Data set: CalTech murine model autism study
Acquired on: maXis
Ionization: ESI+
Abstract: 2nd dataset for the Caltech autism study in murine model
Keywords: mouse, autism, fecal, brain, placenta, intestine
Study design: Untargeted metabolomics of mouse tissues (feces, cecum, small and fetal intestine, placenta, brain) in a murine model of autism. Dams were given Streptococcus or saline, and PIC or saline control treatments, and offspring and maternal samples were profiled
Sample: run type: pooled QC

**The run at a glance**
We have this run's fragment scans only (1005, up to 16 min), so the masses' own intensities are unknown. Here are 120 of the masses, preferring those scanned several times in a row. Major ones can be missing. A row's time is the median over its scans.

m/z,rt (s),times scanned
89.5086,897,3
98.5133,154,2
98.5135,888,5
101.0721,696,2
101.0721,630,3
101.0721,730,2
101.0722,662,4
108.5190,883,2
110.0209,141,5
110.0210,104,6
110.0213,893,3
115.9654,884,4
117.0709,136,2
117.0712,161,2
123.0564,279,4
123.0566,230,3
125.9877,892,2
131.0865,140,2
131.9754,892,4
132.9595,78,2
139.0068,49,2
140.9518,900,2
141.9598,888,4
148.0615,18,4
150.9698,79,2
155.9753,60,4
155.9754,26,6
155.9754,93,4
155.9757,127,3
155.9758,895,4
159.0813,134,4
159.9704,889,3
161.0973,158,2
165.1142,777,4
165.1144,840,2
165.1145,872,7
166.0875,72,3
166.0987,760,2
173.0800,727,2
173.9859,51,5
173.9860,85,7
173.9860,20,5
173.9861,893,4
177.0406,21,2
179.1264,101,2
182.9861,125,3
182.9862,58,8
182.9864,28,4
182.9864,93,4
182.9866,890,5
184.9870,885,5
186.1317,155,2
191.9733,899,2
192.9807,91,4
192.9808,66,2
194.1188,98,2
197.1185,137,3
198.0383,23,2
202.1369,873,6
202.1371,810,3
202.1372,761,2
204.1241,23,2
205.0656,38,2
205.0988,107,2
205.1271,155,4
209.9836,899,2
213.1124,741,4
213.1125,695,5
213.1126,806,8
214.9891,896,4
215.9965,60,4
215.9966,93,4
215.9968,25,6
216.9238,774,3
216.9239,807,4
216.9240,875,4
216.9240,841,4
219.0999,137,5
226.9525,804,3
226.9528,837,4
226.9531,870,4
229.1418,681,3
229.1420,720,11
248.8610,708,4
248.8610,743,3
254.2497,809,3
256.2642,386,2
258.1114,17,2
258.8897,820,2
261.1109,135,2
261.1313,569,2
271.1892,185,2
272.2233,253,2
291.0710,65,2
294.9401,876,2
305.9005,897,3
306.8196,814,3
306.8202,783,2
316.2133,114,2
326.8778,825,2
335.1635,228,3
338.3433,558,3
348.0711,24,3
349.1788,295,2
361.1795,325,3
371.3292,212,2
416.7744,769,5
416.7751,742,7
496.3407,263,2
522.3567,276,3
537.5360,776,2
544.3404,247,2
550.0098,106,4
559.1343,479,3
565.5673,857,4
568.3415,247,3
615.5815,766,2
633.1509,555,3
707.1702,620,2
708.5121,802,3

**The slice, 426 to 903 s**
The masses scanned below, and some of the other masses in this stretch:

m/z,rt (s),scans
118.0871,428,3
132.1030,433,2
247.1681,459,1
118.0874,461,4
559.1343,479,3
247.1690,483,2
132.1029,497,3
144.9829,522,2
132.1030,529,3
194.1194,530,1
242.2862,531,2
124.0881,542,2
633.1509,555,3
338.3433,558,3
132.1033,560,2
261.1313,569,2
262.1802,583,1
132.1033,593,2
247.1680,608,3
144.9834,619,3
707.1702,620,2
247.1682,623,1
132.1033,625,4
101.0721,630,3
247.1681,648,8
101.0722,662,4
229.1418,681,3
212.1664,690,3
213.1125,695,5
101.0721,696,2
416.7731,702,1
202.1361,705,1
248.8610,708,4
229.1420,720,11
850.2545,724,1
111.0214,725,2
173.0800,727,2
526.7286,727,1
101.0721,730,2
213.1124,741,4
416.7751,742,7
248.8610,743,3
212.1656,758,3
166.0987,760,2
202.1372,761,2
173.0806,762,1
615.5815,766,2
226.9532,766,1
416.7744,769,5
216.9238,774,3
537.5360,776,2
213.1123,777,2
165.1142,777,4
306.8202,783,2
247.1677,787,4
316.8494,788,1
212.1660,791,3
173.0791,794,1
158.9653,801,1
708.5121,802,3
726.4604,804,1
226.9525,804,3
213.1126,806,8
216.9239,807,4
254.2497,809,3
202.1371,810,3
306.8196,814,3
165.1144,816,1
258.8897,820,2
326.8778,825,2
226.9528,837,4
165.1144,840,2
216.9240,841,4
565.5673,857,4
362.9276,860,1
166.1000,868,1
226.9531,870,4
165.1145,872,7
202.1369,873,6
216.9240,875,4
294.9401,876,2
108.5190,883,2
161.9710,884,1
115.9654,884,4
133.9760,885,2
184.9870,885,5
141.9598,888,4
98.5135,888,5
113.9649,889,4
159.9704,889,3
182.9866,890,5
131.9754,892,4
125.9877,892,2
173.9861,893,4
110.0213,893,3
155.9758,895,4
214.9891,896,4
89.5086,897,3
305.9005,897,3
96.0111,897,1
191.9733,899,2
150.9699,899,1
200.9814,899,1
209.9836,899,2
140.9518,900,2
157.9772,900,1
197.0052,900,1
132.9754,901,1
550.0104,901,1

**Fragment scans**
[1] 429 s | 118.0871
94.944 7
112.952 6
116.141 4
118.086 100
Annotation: Ion formula probably C5H12NO2+. A better scan would help confirm this.

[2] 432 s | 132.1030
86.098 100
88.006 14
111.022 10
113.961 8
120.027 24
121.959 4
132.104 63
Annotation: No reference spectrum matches. No confident formula. Precursor loses CH2O2 to 86.098.

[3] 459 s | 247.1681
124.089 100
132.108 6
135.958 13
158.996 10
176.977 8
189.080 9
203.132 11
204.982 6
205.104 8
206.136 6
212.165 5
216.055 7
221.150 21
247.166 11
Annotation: Ion formula probably C12H19N6+. A better scan would help confirm this. Much of the strong signal is not assigned to this ion.

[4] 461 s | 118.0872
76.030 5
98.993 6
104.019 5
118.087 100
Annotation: Ion formula probably C5H12NO2+. A better scan would help confirm this.

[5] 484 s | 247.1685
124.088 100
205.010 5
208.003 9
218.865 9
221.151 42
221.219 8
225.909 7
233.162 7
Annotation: Ion formula probably C16H23O2+.
Fragment ions: m/z 221.151 C14H21O2+ loss of C2H2

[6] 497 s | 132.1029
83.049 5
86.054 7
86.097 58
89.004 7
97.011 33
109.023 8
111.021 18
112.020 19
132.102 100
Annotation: Ion formula probably C6H14NO2+. A better scan would help confirm this.

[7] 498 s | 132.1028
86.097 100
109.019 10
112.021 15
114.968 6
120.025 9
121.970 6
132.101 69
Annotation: Ion formula probably C6H14NO2+. A better scan would help confirm this.
Candidates for C6H13NO2 [M+H]+, with the chance of each: Leucine, CC(C)CC(N)C(=O)O, p=28%; Isoleucine, CCC(C)C(N)C(=O)O, p=4%; something else, p=68%
Fragment ions: m/z 132.101 C6H14NO2+ (precursor); m/z 86.097 C5H12N+ loss of CH2O2

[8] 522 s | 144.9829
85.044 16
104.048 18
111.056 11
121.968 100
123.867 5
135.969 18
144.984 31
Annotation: Ion formula probably C5H2N2NaS+. A better scan would help confirm this. Much of the strong signal is not assigned to this ion.

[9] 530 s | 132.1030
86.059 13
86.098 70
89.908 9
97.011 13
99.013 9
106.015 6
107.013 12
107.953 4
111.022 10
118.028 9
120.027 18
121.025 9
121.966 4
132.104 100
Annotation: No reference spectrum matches. No confident formula. Precursor loses CH2O2 to 86.098.

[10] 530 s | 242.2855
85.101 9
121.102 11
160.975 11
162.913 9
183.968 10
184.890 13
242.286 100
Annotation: Ion formula probably C16H36N+. A better scan would help confirm this.

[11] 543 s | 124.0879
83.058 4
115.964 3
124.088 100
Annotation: Ion formula probably C6H10N3+. A better scan would help confirm this.

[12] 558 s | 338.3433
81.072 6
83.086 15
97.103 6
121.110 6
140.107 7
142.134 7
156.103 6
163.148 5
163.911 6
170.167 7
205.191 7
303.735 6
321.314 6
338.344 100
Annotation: Ion formula probably C22H44NO+.

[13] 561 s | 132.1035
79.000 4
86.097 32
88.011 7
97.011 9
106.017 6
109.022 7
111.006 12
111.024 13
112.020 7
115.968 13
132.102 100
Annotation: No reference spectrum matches. No confident formula. Precursor loses CH2O2 to 86.097.

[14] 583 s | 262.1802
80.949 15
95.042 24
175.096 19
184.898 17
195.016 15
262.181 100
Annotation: Ion formula probably C16H24NO2+.

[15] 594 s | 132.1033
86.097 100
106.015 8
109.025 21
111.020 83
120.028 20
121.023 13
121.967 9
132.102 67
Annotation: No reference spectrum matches. No confident formula. Precursor loses CH2O2 to 86.097.

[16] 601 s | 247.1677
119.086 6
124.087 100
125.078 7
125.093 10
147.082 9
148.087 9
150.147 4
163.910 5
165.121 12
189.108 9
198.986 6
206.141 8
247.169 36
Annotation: Ion formula probably C12H19N6+. A better scan would help confirm this.
Fragment ions: m/z 247.169 C12H19N6+ (precursor); m/z 206.141 C10H16N5+ loss of C2H3N; m/z 148.087 C8H10N3+ loss of C4H9N3; m/z 124.087 C6H10N3+

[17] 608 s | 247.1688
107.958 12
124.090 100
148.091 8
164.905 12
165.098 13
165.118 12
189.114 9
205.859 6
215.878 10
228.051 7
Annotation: Ion formula probably C16H23O2+. This spectrum alone may not be enough to confirm it. Much of the strong signal is not assigned to this ion.

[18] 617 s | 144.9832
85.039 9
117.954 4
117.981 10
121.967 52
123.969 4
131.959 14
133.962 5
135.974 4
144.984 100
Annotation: Ion formula probably C5H2N2NaS+. A better scan would help confirm this.

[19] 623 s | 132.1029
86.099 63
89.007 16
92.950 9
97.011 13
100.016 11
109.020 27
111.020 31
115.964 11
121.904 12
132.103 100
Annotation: Ion formula probably C6H14NO2+. A better scan would help confirm this.

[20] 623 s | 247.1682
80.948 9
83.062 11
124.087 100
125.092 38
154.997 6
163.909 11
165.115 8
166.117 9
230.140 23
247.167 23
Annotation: Ion formula probably C12H19N6+. A better scan would help confirm this.
Fragment ions: m/z 247.167 C12H19N6+ (precursor); m/z 230.140 C12H16N5+ loss of NH3; m/z 124.087 C6H10N3+

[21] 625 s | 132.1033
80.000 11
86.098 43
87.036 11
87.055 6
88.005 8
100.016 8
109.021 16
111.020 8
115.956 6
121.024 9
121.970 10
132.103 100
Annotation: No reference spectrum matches. No confident formula. Precursor loses CH2O2 to 86.098.

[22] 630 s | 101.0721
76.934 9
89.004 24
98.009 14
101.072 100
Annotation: Ion formula probably C4H9N2O+.

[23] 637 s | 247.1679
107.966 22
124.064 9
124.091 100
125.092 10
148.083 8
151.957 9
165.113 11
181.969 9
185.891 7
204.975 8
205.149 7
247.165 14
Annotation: Ion formula probably C12H19N6+. A better scan would help confirm this. Much of the strong signal is not assigned to this ion.

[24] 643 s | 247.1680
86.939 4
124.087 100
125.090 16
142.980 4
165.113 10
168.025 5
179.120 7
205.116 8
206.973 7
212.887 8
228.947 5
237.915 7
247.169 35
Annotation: Ion formula probably C12H19N6+. A better scan would help confirm this.
Fragment ions: m/z 247.169 C12H19N6+ (precursor); m/z 165.113 C8H13N4+ loss of C4H6N2; m/z 124.087 C6H10N3+

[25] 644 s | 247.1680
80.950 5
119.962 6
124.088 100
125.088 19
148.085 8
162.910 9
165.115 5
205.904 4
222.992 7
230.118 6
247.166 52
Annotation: Ion formula probably C12H19N6+. A better scan would help confirm this.

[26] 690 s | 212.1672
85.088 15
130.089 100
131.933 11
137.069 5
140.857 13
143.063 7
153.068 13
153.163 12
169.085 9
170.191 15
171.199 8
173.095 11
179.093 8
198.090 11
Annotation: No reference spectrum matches. No confident formula.

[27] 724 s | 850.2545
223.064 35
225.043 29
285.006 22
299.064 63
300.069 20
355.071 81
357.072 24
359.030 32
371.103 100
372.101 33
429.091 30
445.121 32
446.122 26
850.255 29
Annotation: Reads as siloxane background ion. A better scan would help confirm this.

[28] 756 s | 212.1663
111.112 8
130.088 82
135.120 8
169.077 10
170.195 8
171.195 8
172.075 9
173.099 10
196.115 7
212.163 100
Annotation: Composition C12H22NO2+; not identified further. A better scan would help confirm this.

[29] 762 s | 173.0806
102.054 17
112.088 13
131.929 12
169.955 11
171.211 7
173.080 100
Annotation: Ion formula probably C8H13O4+.

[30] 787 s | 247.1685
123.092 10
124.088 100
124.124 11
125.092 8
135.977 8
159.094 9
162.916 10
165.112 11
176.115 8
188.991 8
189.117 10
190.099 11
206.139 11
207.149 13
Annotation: Ion formula probably C16H23O2+.

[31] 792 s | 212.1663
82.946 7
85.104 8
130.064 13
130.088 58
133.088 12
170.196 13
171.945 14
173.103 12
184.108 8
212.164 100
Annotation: Ion formula probably C12H22NO2+. A better scan would help confirm this.

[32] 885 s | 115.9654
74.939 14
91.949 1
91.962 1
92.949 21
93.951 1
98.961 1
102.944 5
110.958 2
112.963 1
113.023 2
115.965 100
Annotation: Reads as inorganic or metal-containing ion.

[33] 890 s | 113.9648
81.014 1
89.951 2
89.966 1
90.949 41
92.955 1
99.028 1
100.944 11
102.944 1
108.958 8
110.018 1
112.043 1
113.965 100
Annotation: Reads as iron adduct ion (FeC2H4NO+).

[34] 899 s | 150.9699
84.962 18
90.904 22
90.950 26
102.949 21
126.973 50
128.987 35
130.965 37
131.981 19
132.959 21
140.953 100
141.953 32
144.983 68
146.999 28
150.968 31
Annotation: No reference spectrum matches. No confident formula. Precursor loses H2O to 132.959, C2H4O2 to 90.950.

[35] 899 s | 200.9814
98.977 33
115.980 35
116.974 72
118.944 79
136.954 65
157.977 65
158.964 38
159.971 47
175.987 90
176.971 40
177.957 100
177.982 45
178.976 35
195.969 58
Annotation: Reads as inorganic or metal-containing ion.

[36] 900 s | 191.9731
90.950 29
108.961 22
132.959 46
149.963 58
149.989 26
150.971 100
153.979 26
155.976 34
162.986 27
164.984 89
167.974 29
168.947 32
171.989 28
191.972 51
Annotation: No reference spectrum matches. No confident formula. Precursor loses C2H2O to 149.963.

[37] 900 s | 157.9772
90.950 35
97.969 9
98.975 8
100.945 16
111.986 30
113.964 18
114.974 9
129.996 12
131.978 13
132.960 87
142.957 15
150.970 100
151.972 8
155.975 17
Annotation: Reads as inorganic or metal-containing ion.

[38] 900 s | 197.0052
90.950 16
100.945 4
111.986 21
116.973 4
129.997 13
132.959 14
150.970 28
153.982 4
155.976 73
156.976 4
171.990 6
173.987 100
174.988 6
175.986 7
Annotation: Reads as inorganic or metal-containing ion.

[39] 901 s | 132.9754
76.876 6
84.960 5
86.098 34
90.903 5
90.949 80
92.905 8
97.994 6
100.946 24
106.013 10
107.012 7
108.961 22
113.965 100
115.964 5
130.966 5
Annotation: Reads as inorganic or metal-containing ion.

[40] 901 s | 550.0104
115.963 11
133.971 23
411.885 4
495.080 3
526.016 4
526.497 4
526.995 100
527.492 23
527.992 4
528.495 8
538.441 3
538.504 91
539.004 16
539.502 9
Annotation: Reads as inorganic or metal-containing ion. A better scan would help confirm this.

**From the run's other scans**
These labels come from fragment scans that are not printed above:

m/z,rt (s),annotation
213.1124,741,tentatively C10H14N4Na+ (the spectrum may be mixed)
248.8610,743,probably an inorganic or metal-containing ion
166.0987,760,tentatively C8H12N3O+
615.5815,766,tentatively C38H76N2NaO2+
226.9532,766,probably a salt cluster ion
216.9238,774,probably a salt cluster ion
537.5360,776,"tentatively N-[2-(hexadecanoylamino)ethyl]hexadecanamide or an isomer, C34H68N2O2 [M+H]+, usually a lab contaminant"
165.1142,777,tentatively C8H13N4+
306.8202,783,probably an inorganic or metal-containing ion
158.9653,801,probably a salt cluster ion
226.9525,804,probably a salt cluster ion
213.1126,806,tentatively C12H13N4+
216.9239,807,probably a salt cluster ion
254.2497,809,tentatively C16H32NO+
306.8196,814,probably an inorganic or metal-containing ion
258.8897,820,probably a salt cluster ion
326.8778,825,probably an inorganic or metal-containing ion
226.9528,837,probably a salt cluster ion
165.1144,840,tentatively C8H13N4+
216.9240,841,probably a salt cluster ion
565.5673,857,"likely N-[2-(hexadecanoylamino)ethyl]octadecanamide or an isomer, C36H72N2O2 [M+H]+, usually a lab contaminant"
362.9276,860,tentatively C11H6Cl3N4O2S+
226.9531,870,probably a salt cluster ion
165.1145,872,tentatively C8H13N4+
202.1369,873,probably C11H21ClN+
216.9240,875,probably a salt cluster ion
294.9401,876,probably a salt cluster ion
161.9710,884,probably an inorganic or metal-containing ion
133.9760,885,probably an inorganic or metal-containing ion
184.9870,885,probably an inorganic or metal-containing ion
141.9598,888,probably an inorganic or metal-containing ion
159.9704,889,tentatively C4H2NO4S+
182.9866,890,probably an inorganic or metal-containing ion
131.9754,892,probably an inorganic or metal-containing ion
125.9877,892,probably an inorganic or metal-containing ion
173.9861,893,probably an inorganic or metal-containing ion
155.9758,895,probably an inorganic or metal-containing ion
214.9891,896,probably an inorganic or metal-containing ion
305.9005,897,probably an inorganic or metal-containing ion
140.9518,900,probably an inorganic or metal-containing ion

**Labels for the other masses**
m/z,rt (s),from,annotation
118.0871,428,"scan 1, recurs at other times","tentatively C5H12NO2+ (perhaps background, or a peak's tail)"
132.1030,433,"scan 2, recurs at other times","unknown (perhaps background, or a peak's tail)"
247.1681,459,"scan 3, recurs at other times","tentatively C12H19N6+ (the spectrum may be mixed) (perhaps background, or a peak's tail)"
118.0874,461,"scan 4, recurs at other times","tentatively C5H12NO2+ (perhaps background, or a peak's tail)"
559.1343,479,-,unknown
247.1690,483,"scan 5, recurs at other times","tentatively C16H23O2+ (perhaps background, or a peak's tail)"
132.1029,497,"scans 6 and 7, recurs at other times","tentatively C6H14NO2+ (perhaps background, or a peak's tail)"
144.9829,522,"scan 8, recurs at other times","tentatively C5H2N2NaS+ (the spectrum may be mixed) (perhaps background, or a peak's tail)"
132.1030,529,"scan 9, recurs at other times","unknown (perhaps background, or a peak's tail)"
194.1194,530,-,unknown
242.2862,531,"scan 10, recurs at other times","tentatively C16H36N+ (perhaps background, or a peak's tail)"
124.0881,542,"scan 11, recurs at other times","tentatively C6H10N3+ (perhaps background, or a peak's tail)"
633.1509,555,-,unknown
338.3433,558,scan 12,tentatively C22H44NO+
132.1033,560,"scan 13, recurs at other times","unknown (perhaps background, or a peak's tail)"
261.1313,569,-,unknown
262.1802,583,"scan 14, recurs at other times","tentatively C16H24NO2+ (perhaps background, or a peak's tail)"
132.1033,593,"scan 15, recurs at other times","unknown (perhaps background, or a peak's tail)"
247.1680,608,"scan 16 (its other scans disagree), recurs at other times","tentatively C12H19N6+ (perhaps background, or a peak's tail)"
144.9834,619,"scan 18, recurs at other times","tentatively C5H2N2NaS+ (perhaps background, or a peak's tail)"
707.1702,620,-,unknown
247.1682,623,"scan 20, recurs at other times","tentatively C12H19N6+ (perhaps background, or a peak's tail)"
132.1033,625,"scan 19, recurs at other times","tentatively C6H14NO2+ (perhaps background, or a peak's tail)"
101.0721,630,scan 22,tentatively C4H9N2O+
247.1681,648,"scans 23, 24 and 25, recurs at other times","tentatively C12H19N6+ (the spectrum may be mixed) (perhaps background, or a peak's tail)"
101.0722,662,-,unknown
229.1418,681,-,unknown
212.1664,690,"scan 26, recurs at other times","unknown (perhaps background, or a peak's tail)"
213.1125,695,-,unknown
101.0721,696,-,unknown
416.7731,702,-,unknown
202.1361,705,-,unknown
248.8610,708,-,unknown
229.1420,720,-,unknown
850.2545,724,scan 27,probably a siloxane background ion
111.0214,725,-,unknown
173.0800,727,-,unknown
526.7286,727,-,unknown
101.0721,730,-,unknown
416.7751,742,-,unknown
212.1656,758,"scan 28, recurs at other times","probably C12H22NO2+ (perhaps background, or a peak's tail)"
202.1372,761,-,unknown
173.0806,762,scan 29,tentatively C8H13O4+
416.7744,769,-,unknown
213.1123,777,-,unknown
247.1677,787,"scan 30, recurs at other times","tentatively C16H23O2+ (perhaps background, or a peak's tail)"
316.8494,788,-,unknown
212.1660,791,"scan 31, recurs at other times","tentatively C12H22NO2+ (perhaps background, or a peak's tail)"
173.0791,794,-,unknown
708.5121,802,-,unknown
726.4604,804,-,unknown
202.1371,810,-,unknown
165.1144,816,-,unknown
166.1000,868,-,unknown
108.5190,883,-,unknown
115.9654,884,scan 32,probably an inorganic or metal-containing ion
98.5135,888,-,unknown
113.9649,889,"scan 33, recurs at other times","probably an iron adduct ion (perhaps background, or a peak's tail)"
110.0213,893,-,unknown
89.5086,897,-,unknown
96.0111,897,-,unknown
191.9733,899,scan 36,unknown
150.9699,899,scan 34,unknown
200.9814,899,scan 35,probably an inorganic or metal-containing ion
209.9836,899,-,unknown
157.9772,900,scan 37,probably an inorganic or metal-containing ion
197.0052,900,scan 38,probably an inorganic or metal-containing ion
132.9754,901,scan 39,probably an inorganic or metal-containing ion
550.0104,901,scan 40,probably an inorganic or metal-containing ion